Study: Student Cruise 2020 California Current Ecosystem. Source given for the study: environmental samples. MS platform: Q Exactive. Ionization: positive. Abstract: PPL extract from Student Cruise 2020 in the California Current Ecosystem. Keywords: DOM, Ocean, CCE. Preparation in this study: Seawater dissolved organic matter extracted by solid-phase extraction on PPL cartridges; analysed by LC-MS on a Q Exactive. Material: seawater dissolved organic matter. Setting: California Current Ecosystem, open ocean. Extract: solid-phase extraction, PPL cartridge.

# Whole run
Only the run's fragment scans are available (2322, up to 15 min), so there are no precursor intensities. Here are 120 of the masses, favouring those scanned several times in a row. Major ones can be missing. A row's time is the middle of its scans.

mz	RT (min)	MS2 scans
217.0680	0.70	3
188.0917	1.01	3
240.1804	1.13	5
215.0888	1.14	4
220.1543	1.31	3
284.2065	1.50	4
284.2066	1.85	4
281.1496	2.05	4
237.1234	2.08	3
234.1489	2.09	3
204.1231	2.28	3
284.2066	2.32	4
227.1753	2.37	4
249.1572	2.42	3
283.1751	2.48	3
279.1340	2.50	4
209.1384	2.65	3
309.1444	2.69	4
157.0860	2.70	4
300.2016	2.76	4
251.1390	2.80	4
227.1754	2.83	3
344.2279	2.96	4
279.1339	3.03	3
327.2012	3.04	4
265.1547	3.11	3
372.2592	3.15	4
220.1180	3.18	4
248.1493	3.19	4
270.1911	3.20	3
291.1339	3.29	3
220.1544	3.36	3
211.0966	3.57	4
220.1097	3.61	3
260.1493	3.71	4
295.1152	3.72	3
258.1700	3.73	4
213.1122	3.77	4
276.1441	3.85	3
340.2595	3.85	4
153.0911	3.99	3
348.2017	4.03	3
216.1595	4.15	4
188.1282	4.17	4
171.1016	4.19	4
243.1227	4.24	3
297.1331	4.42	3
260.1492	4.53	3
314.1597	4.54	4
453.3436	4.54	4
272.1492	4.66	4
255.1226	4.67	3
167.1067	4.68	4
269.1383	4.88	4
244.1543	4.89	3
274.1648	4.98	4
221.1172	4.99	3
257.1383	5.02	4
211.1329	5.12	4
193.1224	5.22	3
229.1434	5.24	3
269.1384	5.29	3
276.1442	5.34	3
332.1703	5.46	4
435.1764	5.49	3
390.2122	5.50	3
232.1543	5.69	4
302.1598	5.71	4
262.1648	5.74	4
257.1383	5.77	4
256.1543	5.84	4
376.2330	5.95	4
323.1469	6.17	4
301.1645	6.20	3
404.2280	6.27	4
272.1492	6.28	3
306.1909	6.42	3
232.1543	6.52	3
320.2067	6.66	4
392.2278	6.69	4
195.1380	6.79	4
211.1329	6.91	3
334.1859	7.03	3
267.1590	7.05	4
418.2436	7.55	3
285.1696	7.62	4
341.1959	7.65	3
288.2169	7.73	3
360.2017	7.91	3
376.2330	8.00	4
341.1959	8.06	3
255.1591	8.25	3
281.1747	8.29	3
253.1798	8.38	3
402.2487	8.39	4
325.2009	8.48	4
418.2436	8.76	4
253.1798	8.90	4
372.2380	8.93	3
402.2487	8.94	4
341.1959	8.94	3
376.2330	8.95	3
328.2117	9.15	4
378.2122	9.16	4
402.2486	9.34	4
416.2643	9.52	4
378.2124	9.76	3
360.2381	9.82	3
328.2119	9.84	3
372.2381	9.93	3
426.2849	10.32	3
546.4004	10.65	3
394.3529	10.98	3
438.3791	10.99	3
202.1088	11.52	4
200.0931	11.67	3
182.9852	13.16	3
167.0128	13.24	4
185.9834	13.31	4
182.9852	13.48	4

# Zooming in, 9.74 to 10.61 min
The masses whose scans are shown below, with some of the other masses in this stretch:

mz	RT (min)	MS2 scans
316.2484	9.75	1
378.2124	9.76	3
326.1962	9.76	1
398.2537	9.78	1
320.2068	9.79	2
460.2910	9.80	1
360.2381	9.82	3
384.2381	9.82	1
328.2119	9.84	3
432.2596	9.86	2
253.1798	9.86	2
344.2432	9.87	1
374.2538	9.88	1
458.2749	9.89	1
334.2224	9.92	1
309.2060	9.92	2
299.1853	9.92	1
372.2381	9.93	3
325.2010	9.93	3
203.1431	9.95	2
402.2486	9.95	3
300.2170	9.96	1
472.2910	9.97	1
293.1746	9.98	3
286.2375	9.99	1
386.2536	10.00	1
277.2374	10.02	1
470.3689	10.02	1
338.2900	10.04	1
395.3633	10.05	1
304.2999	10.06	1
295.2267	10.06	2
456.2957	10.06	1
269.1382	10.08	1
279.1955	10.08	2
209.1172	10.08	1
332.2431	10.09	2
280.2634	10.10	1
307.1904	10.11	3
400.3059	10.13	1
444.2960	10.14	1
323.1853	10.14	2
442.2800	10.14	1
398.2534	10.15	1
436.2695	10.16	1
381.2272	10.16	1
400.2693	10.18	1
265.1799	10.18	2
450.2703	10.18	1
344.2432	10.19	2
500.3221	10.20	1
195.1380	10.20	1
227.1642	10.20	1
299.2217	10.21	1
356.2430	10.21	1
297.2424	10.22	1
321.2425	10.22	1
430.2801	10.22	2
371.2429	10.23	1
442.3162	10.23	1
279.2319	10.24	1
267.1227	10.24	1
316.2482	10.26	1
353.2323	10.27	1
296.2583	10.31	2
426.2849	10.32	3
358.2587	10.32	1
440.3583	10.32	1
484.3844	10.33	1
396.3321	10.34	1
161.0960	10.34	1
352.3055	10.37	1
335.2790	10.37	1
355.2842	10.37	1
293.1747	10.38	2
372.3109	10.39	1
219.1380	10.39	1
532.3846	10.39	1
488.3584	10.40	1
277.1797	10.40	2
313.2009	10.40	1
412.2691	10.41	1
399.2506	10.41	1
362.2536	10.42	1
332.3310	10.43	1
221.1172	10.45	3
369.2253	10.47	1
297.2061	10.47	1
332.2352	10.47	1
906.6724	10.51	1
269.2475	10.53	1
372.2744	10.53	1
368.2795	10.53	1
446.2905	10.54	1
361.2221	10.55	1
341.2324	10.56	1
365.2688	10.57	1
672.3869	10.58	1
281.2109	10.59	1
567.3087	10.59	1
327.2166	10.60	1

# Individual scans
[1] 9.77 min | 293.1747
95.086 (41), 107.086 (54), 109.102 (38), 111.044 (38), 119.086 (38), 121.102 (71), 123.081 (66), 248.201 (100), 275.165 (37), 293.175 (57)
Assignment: Composition C17H25O4+; not identified further. Confidence 1.00.
Fragment ions: m/z 293.175 C17H25O4+ (precursor); m/z 275.165 C17H23O3+ (H2O lost); m/z 119.086 C9H11+; m/z 111.044 C6H7O2+; m/z 109.102 C8H13+; m/z 107.086 C8H11+; m/z 95.086 C7H11+

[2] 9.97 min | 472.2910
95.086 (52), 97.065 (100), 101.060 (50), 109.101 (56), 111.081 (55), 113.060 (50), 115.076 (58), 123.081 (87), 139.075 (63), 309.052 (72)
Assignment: Ion C24H42NO8+, likely [M+NH4]+ of C24H38O8; structure open. Confidence 0.85.
Fragment ions: m/z 139.075 C8H11O2+; m/z 115.076 C6H11O2+; m/z 113.060 C6H9O2+; m/z 111.081 C7H11O+; m/z 109.101 C8H13+; m/z 101.060 C5H9O2+; m/z 97.065 C6H9O+; m/z 95.086 C7H11+

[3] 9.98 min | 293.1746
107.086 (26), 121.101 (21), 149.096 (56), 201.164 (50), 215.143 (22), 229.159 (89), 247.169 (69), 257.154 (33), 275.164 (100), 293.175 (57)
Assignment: Ion C17H25O4+, likely [M+H]+ of C17H24O4; structure open. Confidence 0.87.
Fragment ions: m/z 293.175 C17H25O4+ (precursor); m/z 275.164 C17H23O3+ (H2O lost); m/z 257.154 C17H21O2+ (2 H2O lost); m/z 247.169 C16H23O2+ (CH2O2 lost); m/z 229.159 C16H21O+ (CH2O2 + H2O lost); m/z 215.143 C15H19O+ (C2H6O3 lost); m/z 201.164 C15H21+ (C2H4O4 lost); m/z 149.096 C10H13O+; m/z 107.086 C8H11+

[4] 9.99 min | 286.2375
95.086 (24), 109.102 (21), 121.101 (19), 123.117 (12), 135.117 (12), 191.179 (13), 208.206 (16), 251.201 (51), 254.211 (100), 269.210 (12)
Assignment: Ion C16H32NO3+, likely [M+H]+ of C16H31NO3; structure open. Confidence 0.94.
Fragment ions: m/z 251.201 C16H27O2+ (H2O + NH3 lost); m/z 208.206 C14H26N+ (C2H6O3 lost); m/z 191.179 C14H23+; m/z 135.117 C10H15+; m/z 123.117 C9H15+; m/z 109.102 C8H13+; m/z 95.086 C7H11+

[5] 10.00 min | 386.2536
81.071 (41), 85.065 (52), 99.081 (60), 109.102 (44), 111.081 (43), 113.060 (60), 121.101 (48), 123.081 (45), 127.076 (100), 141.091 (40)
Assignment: Ion C20H36NO6+, likely [M+NH4]+ of C20H32O6; structure open. Confidence 0.91.
Possible structures for C20H32O6 [M+NH4]+ (probability): 0.06 Platenolide A, CCC1CC(C)C(=O)C=CC=CCC(C)OC(=O)CC(O)C(OC)C1O; 0.04 COC1COC(=O)CC=C(C)C(C)C(OC)COC(=O)CC(C)=CC1C; 0.90 none of these
Fragment ions: m/z 141.091 C8H13O2+; m/z 127.076 C7H11O2+; m/z 113.060 C6H9O2+; m/z 111.081 C7H11O+; m/z 109.102 C8H13+; m/z 99.081 C6H11O+; m/z 85.065 C5H9O+; m/z 81.071 C6H9+

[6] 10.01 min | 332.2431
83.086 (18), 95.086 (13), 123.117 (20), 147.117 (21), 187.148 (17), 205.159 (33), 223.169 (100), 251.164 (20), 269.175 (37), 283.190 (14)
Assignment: Ion C17H34NO5+, likely [M+NH4]+ of C17H30O5; structure open. Confidence 0.98.
Fragment ions: m/z 223.169 C14H23O2+; m/z 205.159 C14H21O+; m/z 187.148 C14H19+; m/z 147.117 C11H15+; m/z 123.117 C9H15+; m/z 95.086 C7H11+; m/z 83.086 C6H11+

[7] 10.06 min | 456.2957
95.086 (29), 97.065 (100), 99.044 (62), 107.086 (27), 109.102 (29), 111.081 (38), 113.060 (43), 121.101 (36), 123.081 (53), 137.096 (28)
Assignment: Ion C24H42NO7+, likely [M+NH4]+ of C24H38O7; structure open. Confidence 0.86.
Fragment ions: m/z 113.060 C6H9O2+; m/z 111.081 C7H11O+; m/z 109.102 C8H13+; m/z 107.086 C8H11+; m/z 99.044 C5H7O2+; m/z 97.065 C6H9O+; m/z 95.086 C7H11+

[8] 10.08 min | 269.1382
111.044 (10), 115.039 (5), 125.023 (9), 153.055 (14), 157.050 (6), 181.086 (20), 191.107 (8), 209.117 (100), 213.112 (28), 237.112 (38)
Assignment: Ion C14H21O5+, likely [M+H]+ of C14H20O5; structure open. Confidence 0.97.
Possible structures for C14H20O5 [M+H]+ (probability): 0.18 methyl 5-(4,4-dimethyl-2,6-dioxocyclohexyl)-5-oxopentanoate, COC(=O)CCCC(=O)C1C(=O)CC(C)(C)CC1=O; 0.12 COC(=O)CC1CCOC(=O)C12CC(C)(C)CC2=O; 0.04 COC(=O)CCC(O)=C1C(=O)CC(C)(C)C(C)C1=O (in silico); 0.66 none of these
Fragment ions: m/z 237.112 C13H17O4+ (CH4O lost); m/z 213.112 C11H17O4+ (C3H4O lost); m/z 209.117 C12H17O3+ (C2H4O2 lost); m/z 191.107 C12H15O2+ (C2H6O3 lost); m/z 181.086 C10H13O3+ (C4H8O2 lost); m/z 157.050 C7H9O4+; m/z 153.055 C8H9O3+; m/z 125.023 C6H5O3+; m/z 115.039 C5H7O3+; m/z 111.044 C6H7O2+

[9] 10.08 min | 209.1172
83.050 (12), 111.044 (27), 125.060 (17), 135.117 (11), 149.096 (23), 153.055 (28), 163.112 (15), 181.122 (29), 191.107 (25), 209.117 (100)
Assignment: Composition C12H17O3+; not identified further. Confidence 1.00.
Fragment ions: m/z 209.117 C12H17O3+ (precursor); m/z 191.107 C12H15O2+ (H2O lost); m/z 181.122 C11H17O2+ (CO lost); m/z 163.112 C11H15O+ (CH2O2 lost); m/z 153.055 C8H9O3+ (C4H8 lost); m/z 149.096 C10H13O+ (C2H4O2 lost); m/z 135.117 C10H15+ (C2H2O3 lost); m/z 125.060 C7H9O2+ (C5H8O lost); m/z 111.044 C6H7O2+ (C6H10O lost); m/z 83.050 C5H7O+

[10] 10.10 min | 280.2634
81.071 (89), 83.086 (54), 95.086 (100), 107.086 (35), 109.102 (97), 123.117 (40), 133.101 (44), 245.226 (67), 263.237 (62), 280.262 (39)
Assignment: Probably FA 18:2 amide, C18H33NO, as [M+H]+. Confidence 0.77.
Fragment ions: m/z 280.262 C18H34NO+ (precursor); m/z 133.101 C10H13+; m/z 123.117 C9H15+; m/z 109.102 C8H13+; m/z 107.086 C8H11+; m/z 95.086 C7H11+; m/z 83.086 C6H11+; m/z 81.071 C6H9+

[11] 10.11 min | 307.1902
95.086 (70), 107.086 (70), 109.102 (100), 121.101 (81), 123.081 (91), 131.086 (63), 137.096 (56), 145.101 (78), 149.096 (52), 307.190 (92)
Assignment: Composition C18H27O4+; not identified further. This scan alone may not settle the call. Confidence 0.96.
Fragment ions: m/z 307.190 C18H27O4+ (precursor); m/z 149.096 C10H13O+; m/z 145.101 C11H13+; m/z 131.086 C10H11+; m/z 109.102 C8H13+; m/z 107.086 C8H11+; m/z 95.086 C7H11+

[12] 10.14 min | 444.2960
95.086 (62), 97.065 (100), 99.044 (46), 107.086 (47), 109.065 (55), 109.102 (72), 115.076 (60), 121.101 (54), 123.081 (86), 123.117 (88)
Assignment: Ion C23H42NO7+, likely [M+NH4]+ of C23H38O7; structure open. Confidence 0.81.
Fragment ions: m/z 123.117 C9H15+; m/z 115.076 C6H11O2+; m/z 109.102 C8H13+; m/z 109.065 C7H9O+; m/z 107.086 C8H11+; m/z 99.044 C5H7O2+; m/z 97.065 C6H9O+; m/z 95.086 C7H11+

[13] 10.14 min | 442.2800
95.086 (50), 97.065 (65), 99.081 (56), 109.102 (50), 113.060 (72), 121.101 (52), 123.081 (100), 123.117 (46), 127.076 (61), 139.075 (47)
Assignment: Ranked ion formulas (unconfirmed): C23H40NO7+ 0.84. If C23H40NO7+: assigned ions: 139.075 C8H11O2+, 127.076 C7H11O2+, 123.117 C9H15+, 113.060 C6H9O2+, 109.102 C8H13+, 99.081 C6H11O+, 97.065 C6H9O+, 95.086 C7H11+. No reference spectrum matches.

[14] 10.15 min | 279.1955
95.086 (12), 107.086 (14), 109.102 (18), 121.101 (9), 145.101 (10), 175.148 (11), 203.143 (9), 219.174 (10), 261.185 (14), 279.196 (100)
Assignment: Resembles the [M+H-H2O]+ spectrum of 5-hydroxyculmorin (CC1(C)C(O)CCC2(C)C3C(O)CC2(C)C(O)C31, m/z 237.1849); the precursor differs by +C2H2O. 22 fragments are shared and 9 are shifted. Ion formula C17H27O3+. Reads as an acetyl group added. The scaffold is a hypothesis.
Fragment ions: m/z 279.196 C17H27O3+ (precursor); m/z 261.185 C17H25O2+ (H2O lost); m/z 219.174 C15H23O+ (C2H4O2 lost); m/z 203.143 C14H19O+ (C3H8O2 lost); m/z 175.148 C13H19+; m/z 145.101 C11H13+; m/z 109.102 C8H13+; m/z 107.086 C8H11+; m/z 95.086 C7H11+

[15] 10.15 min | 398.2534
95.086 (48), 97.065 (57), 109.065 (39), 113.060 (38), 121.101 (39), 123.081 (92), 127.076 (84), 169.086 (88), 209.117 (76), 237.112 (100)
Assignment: Tentative composition C21H36NO6+. Confidence 0.83.
Fragment ions: m/z 237.112 C13H17O4+; m/z 209.117 C12H17O3+; m/z 169.086 C9H13O3+; m/z 127.076 C7H11O2+; m/z 113.060 C6H9O2+; m/z 109.065 C7H9O+; m/z 97.065 C6H9O+; m/z 95.086 C7H11+

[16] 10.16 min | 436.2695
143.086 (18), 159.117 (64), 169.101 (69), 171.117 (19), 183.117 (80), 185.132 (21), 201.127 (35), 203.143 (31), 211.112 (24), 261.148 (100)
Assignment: Ion C24H38NO6+, likely [M+NH4]+ of C24H34O6; structure open. Confidence 0.83.
Fragment ions: m/z 211.112 C15H15O+; m/z 203.143 C14H19O+; m/z 201.127 C14H17O+; m/z 185.132 C14H17+; m/z 183.117 C14H15+; m/z 171.117 C13H15+; m/z 169.101 C13H13+; m/z 159.117 C12H15+; m/z 143.086 C11H11+

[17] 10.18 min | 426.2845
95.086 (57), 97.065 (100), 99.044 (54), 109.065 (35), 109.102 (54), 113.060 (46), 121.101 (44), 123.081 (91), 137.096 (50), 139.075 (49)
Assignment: Ion C23H40NO6+, likely [M+NH4]+ of C23H36O6; structure open. Confidence 0.76.
Fragment ions: m/z 139.075 C8H11O2+; m/z 113.060 C6H9O2+; m/z 109.102 C8H13+; m/z 109.065 C7H9O+; m/z 99.044 C5H7O2+; m/z 97.065 C6H9O+; m/z 95.086 C7H11+

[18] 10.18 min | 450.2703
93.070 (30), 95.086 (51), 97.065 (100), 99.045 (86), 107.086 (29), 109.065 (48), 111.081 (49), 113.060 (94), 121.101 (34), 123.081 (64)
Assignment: Ranked ion formulas (unconfirmed): C21H40NO9+ 0.80. The first would be C21H36O9 as [M+NH4]+. If C21H40NO9+: fragments: 113.060 C6H9O2+, 111.081 C7H11O+, 109.065 C7H9O+, 107.086 C8H11+, 99.045 C5H7O2+, 97.065 C6H9O+, 95.086 C7H11+, 93.070 C7H9+. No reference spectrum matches. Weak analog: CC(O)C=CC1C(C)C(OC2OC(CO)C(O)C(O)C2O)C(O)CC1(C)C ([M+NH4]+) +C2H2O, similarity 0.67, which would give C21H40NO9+.

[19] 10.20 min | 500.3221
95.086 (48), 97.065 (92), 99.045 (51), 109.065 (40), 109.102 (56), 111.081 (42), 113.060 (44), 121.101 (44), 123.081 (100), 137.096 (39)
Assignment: Ranked ion formulas (unconfirmed): C26H46NO8+ 0.86. If C26H46NO8+: assigned ions: 113.060 C6H9O2+, 111.081 C7H11O+, 109.102 C8H13+, 109.065 C7H9O+, 99.045 C5H7O2+, 97.065 C6H9O+, 95.086 C7H11+. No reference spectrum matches.

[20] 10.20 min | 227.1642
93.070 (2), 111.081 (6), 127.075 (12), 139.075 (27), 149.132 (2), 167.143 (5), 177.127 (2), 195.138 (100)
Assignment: Ion C13H23O3+, likely [M+H]+ of C13H22O3; structure open. Confidence 0.97.
Possible structures for C13H22O3 [M+H]+ (probability): 0.40 Methyl dihydrojasmonate, CCCCCC1C(=O)CCC1CC(=O)OC; 0.05 methyl 2-hexyl-3-oxocyclopentane-1-carboxylate, CCCCCCC1C(=O)CCC1C(=O)OC; 0.55 none of these
Fragment ions: m/z 195.138 C12H19O2+ (CH4O lost); m/z 167.143 C11H19O+ (C2H4O2 lost); m/z 139.075 C8H11O2+ (C5H12O lost); m/z 127.075 C7H11O2+; m/z 111.081 C7H11O+

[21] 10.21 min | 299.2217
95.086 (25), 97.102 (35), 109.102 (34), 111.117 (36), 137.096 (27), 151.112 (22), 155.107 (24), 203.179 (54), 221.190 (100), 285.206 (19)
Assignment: A weak lead: FA 16:2;O2 methyl ester, C17H30O4, [M+H]+. Confidence 0.53.
Fragment ions: m/z 221.190 C15H25O+ (C2H6O3 lost); m/z 203.179 C15H23+; m/z 155.107 C9H15O2+; m/z 151.112 C10H15O+; m/z 111.117 C8H15+; m/z 109.102 C8H13+; m/z 97.102 C7H13+; m/z 95.086 C7H11+

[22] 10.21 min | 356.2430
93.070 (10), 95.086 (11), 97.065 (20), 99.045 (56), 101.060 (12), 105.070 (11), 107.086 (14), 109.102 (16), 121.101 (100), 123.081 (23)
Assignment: Composition C19H34NO5+; not identified further. Confidence 0.94.
Fragment ions: m/z 109.102 C8H13+; m/z 107.086 C8H11+; m/z 105.070 C8H9+; m/z 101.060 C5H9O2+; m/z 99.045 C5H7O2+; m/z 97.065 C6H9O+; m/z 95.086 C7H11+; m/z 93.070 C7H9+

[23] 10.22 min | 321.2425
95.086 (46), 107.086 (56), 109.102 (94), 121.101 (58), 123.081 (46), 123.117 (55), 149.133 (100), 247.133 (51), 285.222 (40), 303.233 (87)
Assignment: Ion C20H33O3+, likely [M+H]+ of C20H32O3; structure open. Confidence 0.82. Class: Prenol lipids.
Fragment ions: m/z 303.233 C20H31O2+ (H2O lost); m/z 285.222 C20H29O+ (2 H2O lost); m/z 149.133 C11H17+; m/z 123.117 C9H15+; m/z 109.102 C8H13+; m/z 107.086 C8H11+; m/z 95.086 C7H11+

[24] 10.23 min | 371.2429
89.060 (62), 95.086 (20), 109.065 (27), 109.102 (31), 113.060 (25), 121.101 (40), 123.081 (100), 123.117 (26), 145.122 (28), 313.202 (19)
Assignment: Ion C20H35O6+, likely [M+H]+ of C20H34O6; structure open. Confidence 0.92.
Possible structures for C20H34O6 [M+H]+ (probability): 0.08 C=C1CC(C)C(O)C(C)C(O)C(C)C(=O)OC(C)C(C)C(O)C(C)C1=O; 0.07 CCC1OC(=O)C(C)C(O)C(C)C(=O)C(C)CC(C)C(=O)CC(O)C1C; 0.04 COC1C(C)CC(C)C(=O)C=CC(C)(O)C(C)OC(=O)C(C)C(O)C1C; 0.03 Platenolide II, CCC1CC(C)C(O)C=CC=CCC(C)OC(=O)CC(O)C(OC)C1O; 0.78 none of these
Fragment ions: m/z 313.202 C17H29O5+ (C3H6O lost); m/z 145.122 C8H17O2+; m/z 123.117 C9H15+; m/z 113.060 C6H9O2+; m/z 109.102 C8H13+; m/z 109.065 C7H9O+; m/z 95.086 C7H11+; m/z 89.060 C4H9O2+

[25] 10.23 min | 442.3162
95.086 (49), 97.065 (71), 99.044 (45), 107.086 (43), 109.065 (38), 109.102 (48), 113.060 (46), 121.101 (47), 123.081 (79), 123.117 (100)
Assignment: Ion C24H44NO6+, likely [M+NH4]+ of C24H40O6; structure open. Confidence 0.84.
Fragment ions: m/z 123.117 C9H15+; m/z 113.060 C6H9O2+; m/z 109.102 C8H13+; m/z 109.065 C7H9O+; m/z 107.086 C8H11+; m/z 99.044 C5H7O2+; m/z 97.065 C6H9O+; m/z 95.086 C7H11+

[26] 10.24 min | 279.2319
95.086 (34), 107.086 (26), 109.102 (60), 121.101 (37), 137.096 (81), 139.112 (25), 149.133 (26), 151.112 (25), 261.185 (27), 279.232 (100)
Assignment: Composition C18H31O2+; not identified further. Confidence 1.00.
Fragment ions: m/z 279.232 C18H31O2+ (precursor); m/z 151.112 C10H15O+; m/z 149.133 C11H17+; m/z 139.112 C9H15O+; m/z 109.102 C8H13+; m/z 107.086 C8H11+; m/z 95.086 C7H11+

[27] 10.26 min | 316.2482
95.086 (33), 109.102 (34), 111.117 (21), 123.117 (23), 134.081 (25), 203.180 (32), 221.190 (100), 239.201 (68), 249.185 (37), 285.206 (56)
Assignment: Elutes with scan 21, and the two masses fit one molecule, C17H30O4, as [M+H]+ there and [M+NH4]+ here. That would make the ion C17H34NO4+.
Fragment ions: m/z 239.201 C15H27O2+ (C2H7NO2 lost); m/z 221.190 C15H25O+; m/z 203.180 C15H23+; m/z 123.117 C9H15+; m/z 111.117 C8H15+; m/z 109.102 C8H13+; m/z 95.086 C7H11+

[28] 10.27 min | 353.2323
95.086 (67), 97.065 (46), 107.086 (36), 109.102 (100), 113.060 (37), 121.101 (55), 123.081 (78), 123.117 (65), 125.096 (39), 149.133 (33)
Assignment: Elutes with scan 24, and the two masses fit one molecule, C20H34O6, as [M+H]+ there and [M+H-H2O]+ here. That would make the ion C20H33O5+.
Fragment ions: m/z 149.133 C11H17+; m/z 125.096 C8H13O+; m/z 123.117 C9H15+; m/z 113.060 C6H9O2+; m/z 109.102 C8H13+; m/z 107.086 C8H11+; m/z 97.065 C6H9O+; m/z 95.086 C7H11+

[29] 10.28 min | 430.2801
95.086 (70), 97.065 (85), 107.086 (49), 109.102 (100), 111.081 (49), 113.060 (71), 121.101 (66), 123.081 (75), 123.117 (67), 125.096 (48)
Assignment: Tentative composition C22H40NO7+. Confidence 0.80.
Fragment ions: m/z 125.096 C8H13O+; m/z 123.117 C9H15+; m/z 113.060 C6H9O2+; m/z 111.081 C7H11O+; m/z 109.102 C8H13+; m/z 107.086 C8H11+; m/z 97.065 C6H9O+; m/z 95.086 C7H11+

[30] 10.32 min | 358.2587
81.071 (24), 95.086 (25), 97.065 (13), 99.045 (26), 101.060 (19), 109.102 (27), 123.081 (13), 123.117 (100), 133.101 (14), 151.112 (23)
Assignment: Ion C19H36NO5+, likely [M+NH4]+ of C19H32O5; structure open. Confidence 0.93.
Fragment ions: m/z 151.112 C10H15O+; m/z 133.101 C10H13+; m/z 123.117 C9H15+; m/z 109.102 C8H13+; m/z 101.060 C5H9O2+; m/z 99.045 C5H7O2+; m/z 97.065 C6H9O+; m/z 95.086 C7H11+; m/z 81.071 C6H9+

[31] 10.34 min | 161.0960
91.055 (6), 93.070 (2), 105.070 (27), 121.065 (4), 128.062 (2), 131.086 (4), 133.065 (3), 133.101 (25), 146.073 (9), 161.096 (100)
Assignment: Composition C11H13O+; not identified further. Confidence 1.00.
Possible structures (probability): 0.04 2,8-dimethyl-3,4-dihydro-2H-chromen-4-ol, Cc1cccc2c1OC(C)CC2O as [M+H-H2O]+; 0.03 2,6-dimethyl-2H-chromene, Cc1ccc2c(c1)C=CC(C)O2 as [M+H]+; 0.03 2,7-dimethyl-2H-chromene, Cc1ccc2c(c1)OC(C)C=C2 as [M+H]+; 0.03 Cc1ccc2c(c1)C(O)C(C)CO2 as [M+H-H2O]+ (in silico); 0.87 none of these
Fragment ions: m/z 161.096 C11H13O+ (precursor); m/z 146.073 C10H10O+•; m/z 133.101 C10H13+ (CO lost); m/z 133.065 C9H9O+ (C2H4 lost); m/z 131.086 C10H11+ (CH2O lost); m/z 121.065 C8H9O+ (C3H4 lost); m/z 105.070 C8H9+ (C3H4O lost); m/z 93.070 C7H9+ (C4H4O lost); m/z 91.055 C7H7+ (C4H6O lost)

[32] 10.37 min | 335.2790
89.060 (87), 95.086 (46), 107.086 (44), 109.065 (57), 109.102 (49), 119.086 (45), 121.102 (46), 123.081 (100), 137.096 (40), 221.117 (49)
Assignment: Composition C18H39O5+; not identified further. This ion alone may not settle the call. Confidence 0.96.
Fragment ions: m/z 119.086 C9H11+; m/z 109.102 C8H13+; m/z 109.065 C7H9O+; m/z 107.086 C8H11+; m/z 95.086 C7H11+

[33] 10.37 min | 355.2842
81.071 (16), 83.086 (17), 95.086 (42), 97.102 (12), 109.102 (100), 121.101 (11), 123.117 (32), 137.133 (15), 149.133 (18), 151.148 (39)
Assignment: Ion C21H39O4+, likely [M+H]+ of C21H38O4; structure open. Confidence 0.81.
Fragment ions: m/z 151.148 C11H19+; m/z 149.133 C11H17+; m/z 137.133 C10H17+; m/z 123.117 C9H15+; m/z 109.102 C8H13+; m/z 97.102 C7H13+; m/z 95.086 C7H11+; m/z 83.086 C6H11+; m/z 81.071 C6H9+

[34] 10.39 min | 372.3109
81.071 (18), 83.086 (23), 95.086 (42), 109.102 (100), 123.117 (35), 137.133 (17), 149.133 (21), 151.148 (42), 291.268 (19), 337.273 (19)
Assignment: Comes out with scan 33, and the two masses fit one molecule, C21H38O4, as [M+H]+ there and [M+NH4]+ here. The ion is then C21H42NO4+.
Fragment ions: m/z 151.148 C11H19+; m/z 149.133 C11H17+; m/z 137.133 C10H17+; m/z 123.117 C9H15+; m/z 109.102 C8H13+; m/z 95.086 C7H11+; m/z 83.086 C6H11+; m/z 81.071 C6H9+

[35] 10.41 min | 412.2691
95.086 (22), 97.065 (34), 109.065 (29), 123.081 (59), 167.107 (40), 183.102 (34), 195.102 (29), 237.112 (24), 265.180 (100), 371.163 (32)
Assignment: Tentative composition C22H38NO6+. Confidence 0.57.
Fragment ions: m/z 265.180 C16H25O3+; m/z 195.102 C11H15O3+; m/z 183.102 C10H15O3+; m/z 167.107 C10H15O2+; m/z 109.065 C7H9O+; m/z 97.065 C6H9O+; m/z 95.086 C7H11+

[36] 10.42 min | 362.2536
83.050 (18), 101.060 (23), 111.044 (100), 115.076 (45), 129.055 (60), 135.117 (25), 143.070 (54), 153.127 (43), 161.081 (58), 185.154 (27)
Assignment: Ion C18H36NO6+, likely [M+NH4]+ of C18H32O6; structure open. Confidence 1.00. Class: Fatty Acyls.
Fragment ions: m/z 185.154 C11H21O2+; m/z 161.081 C7H13O4+; m/z 153.127 C10H17O+; m/z 143.070 C7H11O3+; m/z 135.117 C10H15+; m/z 129.055 C6H9O3+; m/z 115.076 C6H11O2+; m/z 111.044 C6H7O2+; m/z 101.060 C5H9O2+; m/z 83.050 C5H7O+

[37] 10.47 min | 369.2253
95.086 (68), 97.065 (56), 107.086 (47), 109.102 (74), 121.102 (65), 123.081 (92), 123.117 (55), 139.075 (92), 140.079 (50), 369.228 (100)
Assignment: Ion C18H34NaO6+, likely [M+Na]+ of C18H34O6; structure open. This ion alone may not settle the call. Confidence 0.77.
Fragment ions: m/z 369.228 C18H34NaO6+ (precursor); m/z 139.075 C8H11O2+; m/z 123.117 C9H15+; m/z 109.102 C8H13+; m/z 107.086 C8H11+; m/z 97.065 C6H9O+; m/z 95.086 C7H11+

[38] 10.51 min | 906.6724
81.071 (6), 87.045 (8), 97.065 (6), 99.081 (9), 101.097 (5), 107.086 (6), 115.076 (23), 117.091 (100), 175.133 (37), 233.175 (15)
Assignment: Likely CC(O)COC(C)COC(C)COC(C)COC(C)COC(C)COC(C)COC(C)COC(C)COC(C)COC(C)COC(C)COC(C)COC(C)COC(C)CO (C45H92O16, [M+NH4]+). Confidence 0.76. Class: Organooxygen compounds.
Possible structures for C45H92O16 [M+NH4]+ (probability): 0.76 CC(O)COC(C)COC(C)COC(C)COC(C)COC(C)COC(C)COC(C)COC(C)COC(C)COC(C)COC(C)COC(C)COC(C)COC(C)CO; 0.24 none of these
Fragment ions: m/z 233.175 C12H25O4+; m/z 175.133 C9H19O3+; m/z 117.091 C6H13O2+; m/z 115.076 C6H11O2+; m/z 107.086 C8H11+; m/z 101.097 C6H13O+; m/z 99.081 C6H11O+; m/z 97.065 C6H9O+; m/z 87.045 C4H7O2+; m/z 81.071 C6H9+

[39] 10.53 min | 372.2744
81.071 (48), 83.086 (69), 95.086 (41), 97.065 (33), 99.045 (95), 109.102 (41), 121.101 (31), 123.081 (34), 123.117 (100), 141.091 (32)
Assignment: Ion C20H38NO5+, likely [M+NH4]+ of C20H34O5; structure open. Confidence 0.83.
Fragment ions: m/z 141.091 C8H13O2+; m/z 123.117 C9H15+; m/z 109.102 C8H13+; m/z 99.045 C5H7O2+; m/z 97.065 C6H9O+; m/z 95.086 C7H11+; m/z 83.086 C6H11+; m/z 81.071 C6H9+

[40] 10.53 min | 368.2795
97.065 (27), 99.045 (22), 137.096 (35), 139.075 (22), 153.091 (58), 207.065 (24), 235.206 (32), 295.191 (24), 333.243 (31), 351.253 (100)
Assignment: Ion C21H38NO4+, likely [M+NH4]+ of C21H34O4; structure open. Confidence 0.96.
Fragment ions: m/z 295.191 C17H27O4+ (C4H11N lost); m/z 235.206 C16H27O+; m/z 153.091 C9H13O2+; m/z 139.075 C8H11O2+; m/z 99.045 C5H7O2+; m/z 97.065 C6H9O+

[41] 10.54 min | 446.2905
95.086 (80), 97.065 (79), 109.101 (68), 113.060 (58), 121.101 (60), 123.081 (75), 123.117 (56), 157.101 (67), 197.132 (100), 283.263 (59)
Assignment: Tentative composition C26H40NO5+. Confidence 0.57.
Fragment ions: m/z 197.132 C15H17+; m/z 157.101 C12H13+; m/z 123.117 C9H15+; m/z 113.060 C6H9O2+; m/z 109.101 C8H13+; m/z 97.065 C6H9O+; m/z 95.086 C7H11+

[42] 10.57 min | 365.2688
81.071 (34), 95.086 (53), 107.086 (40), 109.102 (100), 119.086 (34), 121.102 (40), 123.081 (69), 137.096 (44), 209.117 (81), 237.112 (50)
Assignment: Composition C22H37O4+; not identified further. Confidence 1.00.
Fragment ions: m/z 209.117 C12H17O3+; m/z 119.086 C9H11+; m/z 109.102 C8H13+; m/z 107.086 C8H11+; m/z 95.086 C7H11+; m/z 81.071 C6H9+

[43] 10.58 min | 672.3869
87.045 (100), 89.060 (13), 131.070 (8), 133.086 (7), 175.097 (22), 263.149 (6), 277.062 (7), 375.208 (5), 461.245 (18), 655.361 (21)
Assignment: Small ions: 133.086 C6H13O3+, 131.070 C6H11O3+, 89.060 C4H9O2+, 87.045 C4H7O2+. No confident formula. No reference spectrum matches.

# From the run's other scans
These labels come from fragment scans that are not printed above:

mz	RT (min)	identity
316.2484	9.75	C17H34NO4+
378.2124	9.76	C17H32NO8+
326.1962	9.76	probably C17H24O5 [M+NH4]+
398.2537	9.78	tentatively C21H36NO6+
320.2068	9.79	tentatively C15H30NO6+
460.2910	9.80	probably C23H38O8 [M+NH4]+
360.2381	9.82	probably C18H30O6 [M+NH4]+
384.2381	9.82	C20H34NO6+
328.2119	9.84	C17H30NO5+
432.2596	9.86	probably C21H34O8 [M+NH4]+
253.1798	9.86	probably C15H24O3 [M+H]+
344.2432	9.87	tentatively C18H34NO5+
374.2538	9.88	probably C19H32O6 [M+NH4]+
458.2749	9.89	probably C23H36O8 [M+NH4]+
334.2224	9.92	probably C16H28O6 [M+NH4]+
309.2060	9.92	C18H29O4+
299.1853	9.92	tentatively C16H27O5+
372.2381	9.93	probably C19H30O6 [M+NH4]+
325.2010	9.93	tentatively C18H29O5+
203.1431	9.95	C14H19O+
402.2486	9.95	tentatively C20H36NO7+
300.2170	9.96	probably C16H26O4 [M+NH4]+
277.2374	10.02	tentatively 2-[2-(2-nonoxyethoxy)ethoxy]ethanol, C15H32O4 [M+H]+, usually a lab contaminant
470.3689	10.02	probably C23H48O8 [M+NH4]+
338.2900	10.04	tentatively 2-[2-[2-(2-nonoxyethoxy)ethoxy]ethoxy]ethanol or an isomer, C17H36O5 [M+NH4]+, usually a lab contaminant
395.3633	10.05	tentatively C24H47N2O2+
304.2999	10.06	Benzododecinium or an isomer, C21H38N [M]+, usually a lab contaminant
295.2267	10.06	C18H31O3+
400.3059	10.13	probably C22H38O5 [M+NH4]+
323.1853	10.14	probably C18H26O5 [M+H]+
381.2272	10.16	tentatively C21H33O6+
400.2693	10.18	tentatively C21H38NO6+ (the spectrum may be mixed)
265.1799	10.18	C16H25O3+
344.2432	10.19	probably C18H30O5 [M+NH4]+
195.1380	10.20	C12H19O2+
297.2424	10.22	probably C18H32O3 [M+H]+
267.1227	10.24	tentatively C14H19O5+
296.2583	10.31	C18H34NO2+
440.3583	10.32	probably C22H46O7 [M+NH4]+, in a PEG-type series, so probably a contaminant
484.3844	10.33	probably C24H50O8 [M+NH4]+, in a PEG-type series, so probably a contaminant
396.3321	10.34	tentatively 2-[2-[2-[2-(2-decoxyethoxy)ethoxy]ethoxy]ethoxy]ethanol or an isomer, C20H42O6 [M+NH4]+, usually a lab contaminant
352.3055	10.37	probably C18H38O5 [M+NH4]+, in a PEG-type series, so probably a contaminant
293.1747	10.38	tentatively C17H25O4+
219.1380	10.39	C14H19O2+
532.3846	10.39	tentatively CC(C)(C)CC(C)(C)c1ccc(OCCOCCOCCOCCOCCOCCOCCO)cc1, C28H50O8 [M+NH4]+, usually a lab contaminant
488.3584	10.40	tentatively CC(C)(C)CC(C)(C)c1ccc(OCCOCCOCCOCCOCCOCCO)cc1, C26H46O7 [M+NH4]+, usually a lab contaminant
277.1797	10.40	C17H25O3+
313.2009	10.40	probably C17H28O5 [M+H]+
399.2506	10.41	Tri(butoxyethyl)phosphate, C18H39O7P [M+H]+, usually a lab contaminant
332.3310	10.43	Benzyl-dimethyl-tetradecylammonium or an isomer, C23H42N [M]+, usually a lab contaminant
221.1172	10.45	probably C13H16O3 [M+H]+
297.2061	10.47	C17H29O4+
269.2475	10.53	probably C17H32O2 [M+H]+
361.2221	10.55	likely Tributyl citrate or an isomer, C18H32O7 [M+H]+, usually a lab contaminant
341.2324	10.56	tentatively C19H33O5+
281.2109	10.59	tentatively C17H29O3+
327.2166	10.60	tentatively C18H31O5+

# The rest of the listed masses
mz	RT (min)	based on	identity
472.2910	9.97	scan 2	probably C24H38O8 [M+NH4]+
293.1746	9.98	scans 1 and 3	probably C17H24O4 [M+H]+
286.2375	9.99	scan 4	probably C16H31NO3 [M+H]+
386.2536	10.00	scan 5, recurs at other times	probably C20H32O6 [M+NH4]+ (perhaps background, or a peak's tail)
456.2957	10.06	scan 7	probably C24H38O7 [M+NH4]+
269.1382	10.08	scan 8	probably C14H20O5 [M+H]+
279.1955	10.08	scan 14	C17H27O3+
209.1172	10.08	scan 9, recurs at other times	C12H17O3+ (perhaps background, or a peak's tail)
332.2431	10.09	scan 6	probably C17H30O5 [M+NH4]+
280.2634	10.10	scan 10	likely FA 18:2 amide, C18H33NO [M+H]+
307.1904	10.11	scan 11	probably C18H27O4+
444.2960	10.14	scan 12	probably C23H38O7 [M+NH4]+
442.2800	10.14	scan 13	no label
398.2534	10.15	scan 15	tentatively C21H36NO6+
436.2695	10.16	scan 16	probably C24H34O6 [M+NH4]+
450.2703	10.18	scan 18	no label
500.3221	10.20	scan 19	no label
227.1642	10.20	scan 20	probably C13H22O3 [M+H]+
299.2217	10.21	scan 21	tentatively FA 16:2;O2 methyl ester, C17H30O4 [M+H]+
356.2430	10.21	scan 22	C19H34NO5+
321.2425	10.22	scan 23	probably C20H32O3 [M+H]+
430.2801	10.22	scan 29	tentatively C22H40NO7+
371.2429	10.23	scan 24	probably C20H34O6 [M+H]+
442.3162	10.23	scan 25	probably C24H40O6 [M+NH4]+
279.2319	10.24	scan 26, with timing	probably [M+H-H2O]+ of the molecule that gives 297.2424 (C18H32O3)
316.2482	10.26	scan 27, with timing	probably [M+NH4]+ of the molecule that gives 299.2217 (tentatively FA 16:2;O2 methyl ester)
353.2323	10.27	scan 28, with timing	probably [M+H-H2O]+ of the molecule that gives 371.2429 (C20H34O6)
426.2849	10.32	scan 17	probably C23H36O6 [M+NH4]+
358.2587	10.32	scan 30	probably C19H32O5 [M+NH4]+
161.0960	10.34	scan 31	C11H13O+
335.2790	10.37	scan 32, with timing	probably [M+H]+ of the molecule that gives 352.3055 (C18H38O5), in a PEG-type series, so probably a contaminant
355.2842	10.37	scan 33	probably C21H38O4 [M+H]+
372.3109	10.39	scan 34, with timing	probably [M+NH4]+ of the molecule that gives 355.2842 (C21H38O4)
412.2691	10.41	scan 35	tentatively C22H38NO6+
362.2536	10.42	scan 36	probably C18H32O6 [M+NH4]+
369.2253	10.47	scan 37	probably C18H34O6 [M+Na]+
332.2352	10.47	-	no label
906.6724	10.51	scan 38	likely CC(O)COC(C)COC(C)COC(C)COC(C)COC(C)COC(C)COC(C)COC(C)COC(C)COC(C)COC(C)COC(C)COC(C)COC(C)CO, C45H92O16 [M+NH4]+, usually a lab contaminant
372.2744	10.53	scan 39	probably C20H34O5 [M+NH4]+
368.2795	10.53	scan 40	probably C21H34O4 [M+NH4]+
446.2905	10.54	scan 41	tentatively C26H40NO5+
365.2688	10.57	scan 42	C22H37O4+
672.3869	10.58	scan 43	no label
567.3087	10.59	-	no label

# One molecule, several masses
- At 10.21 min, 2 masses probably come from one molecule, tentatively FA 16:2;O2 methyl ester (C17H30O4): 299.2217 [M+H]+ and 316.2482 [M+NH4]+.
- At 10.22 min, 2 masses probably come from one molecule, C18H32O3: 297.2424 [M+H]+ and 279.2319 [M+H-H2O]+.
- At 10.23 min, 2 masses probably come from one molecule, C20H34O6: 371.2429 [M+H]+ and 353.2323 [M+H-H2O]+.
- At 10.37 min, 2 masses probably come from one molecule, C18H38O5, in a PEG-type series, so probably a contaminant: 352.3055 [M+NH4]+ and 335.2790 [M+H]+.
- At 10.37 min, 2 masses probably come from one molecule, C21H38O4: 355.2842 [M+H]+ and 372.3109 [M+NH4]+.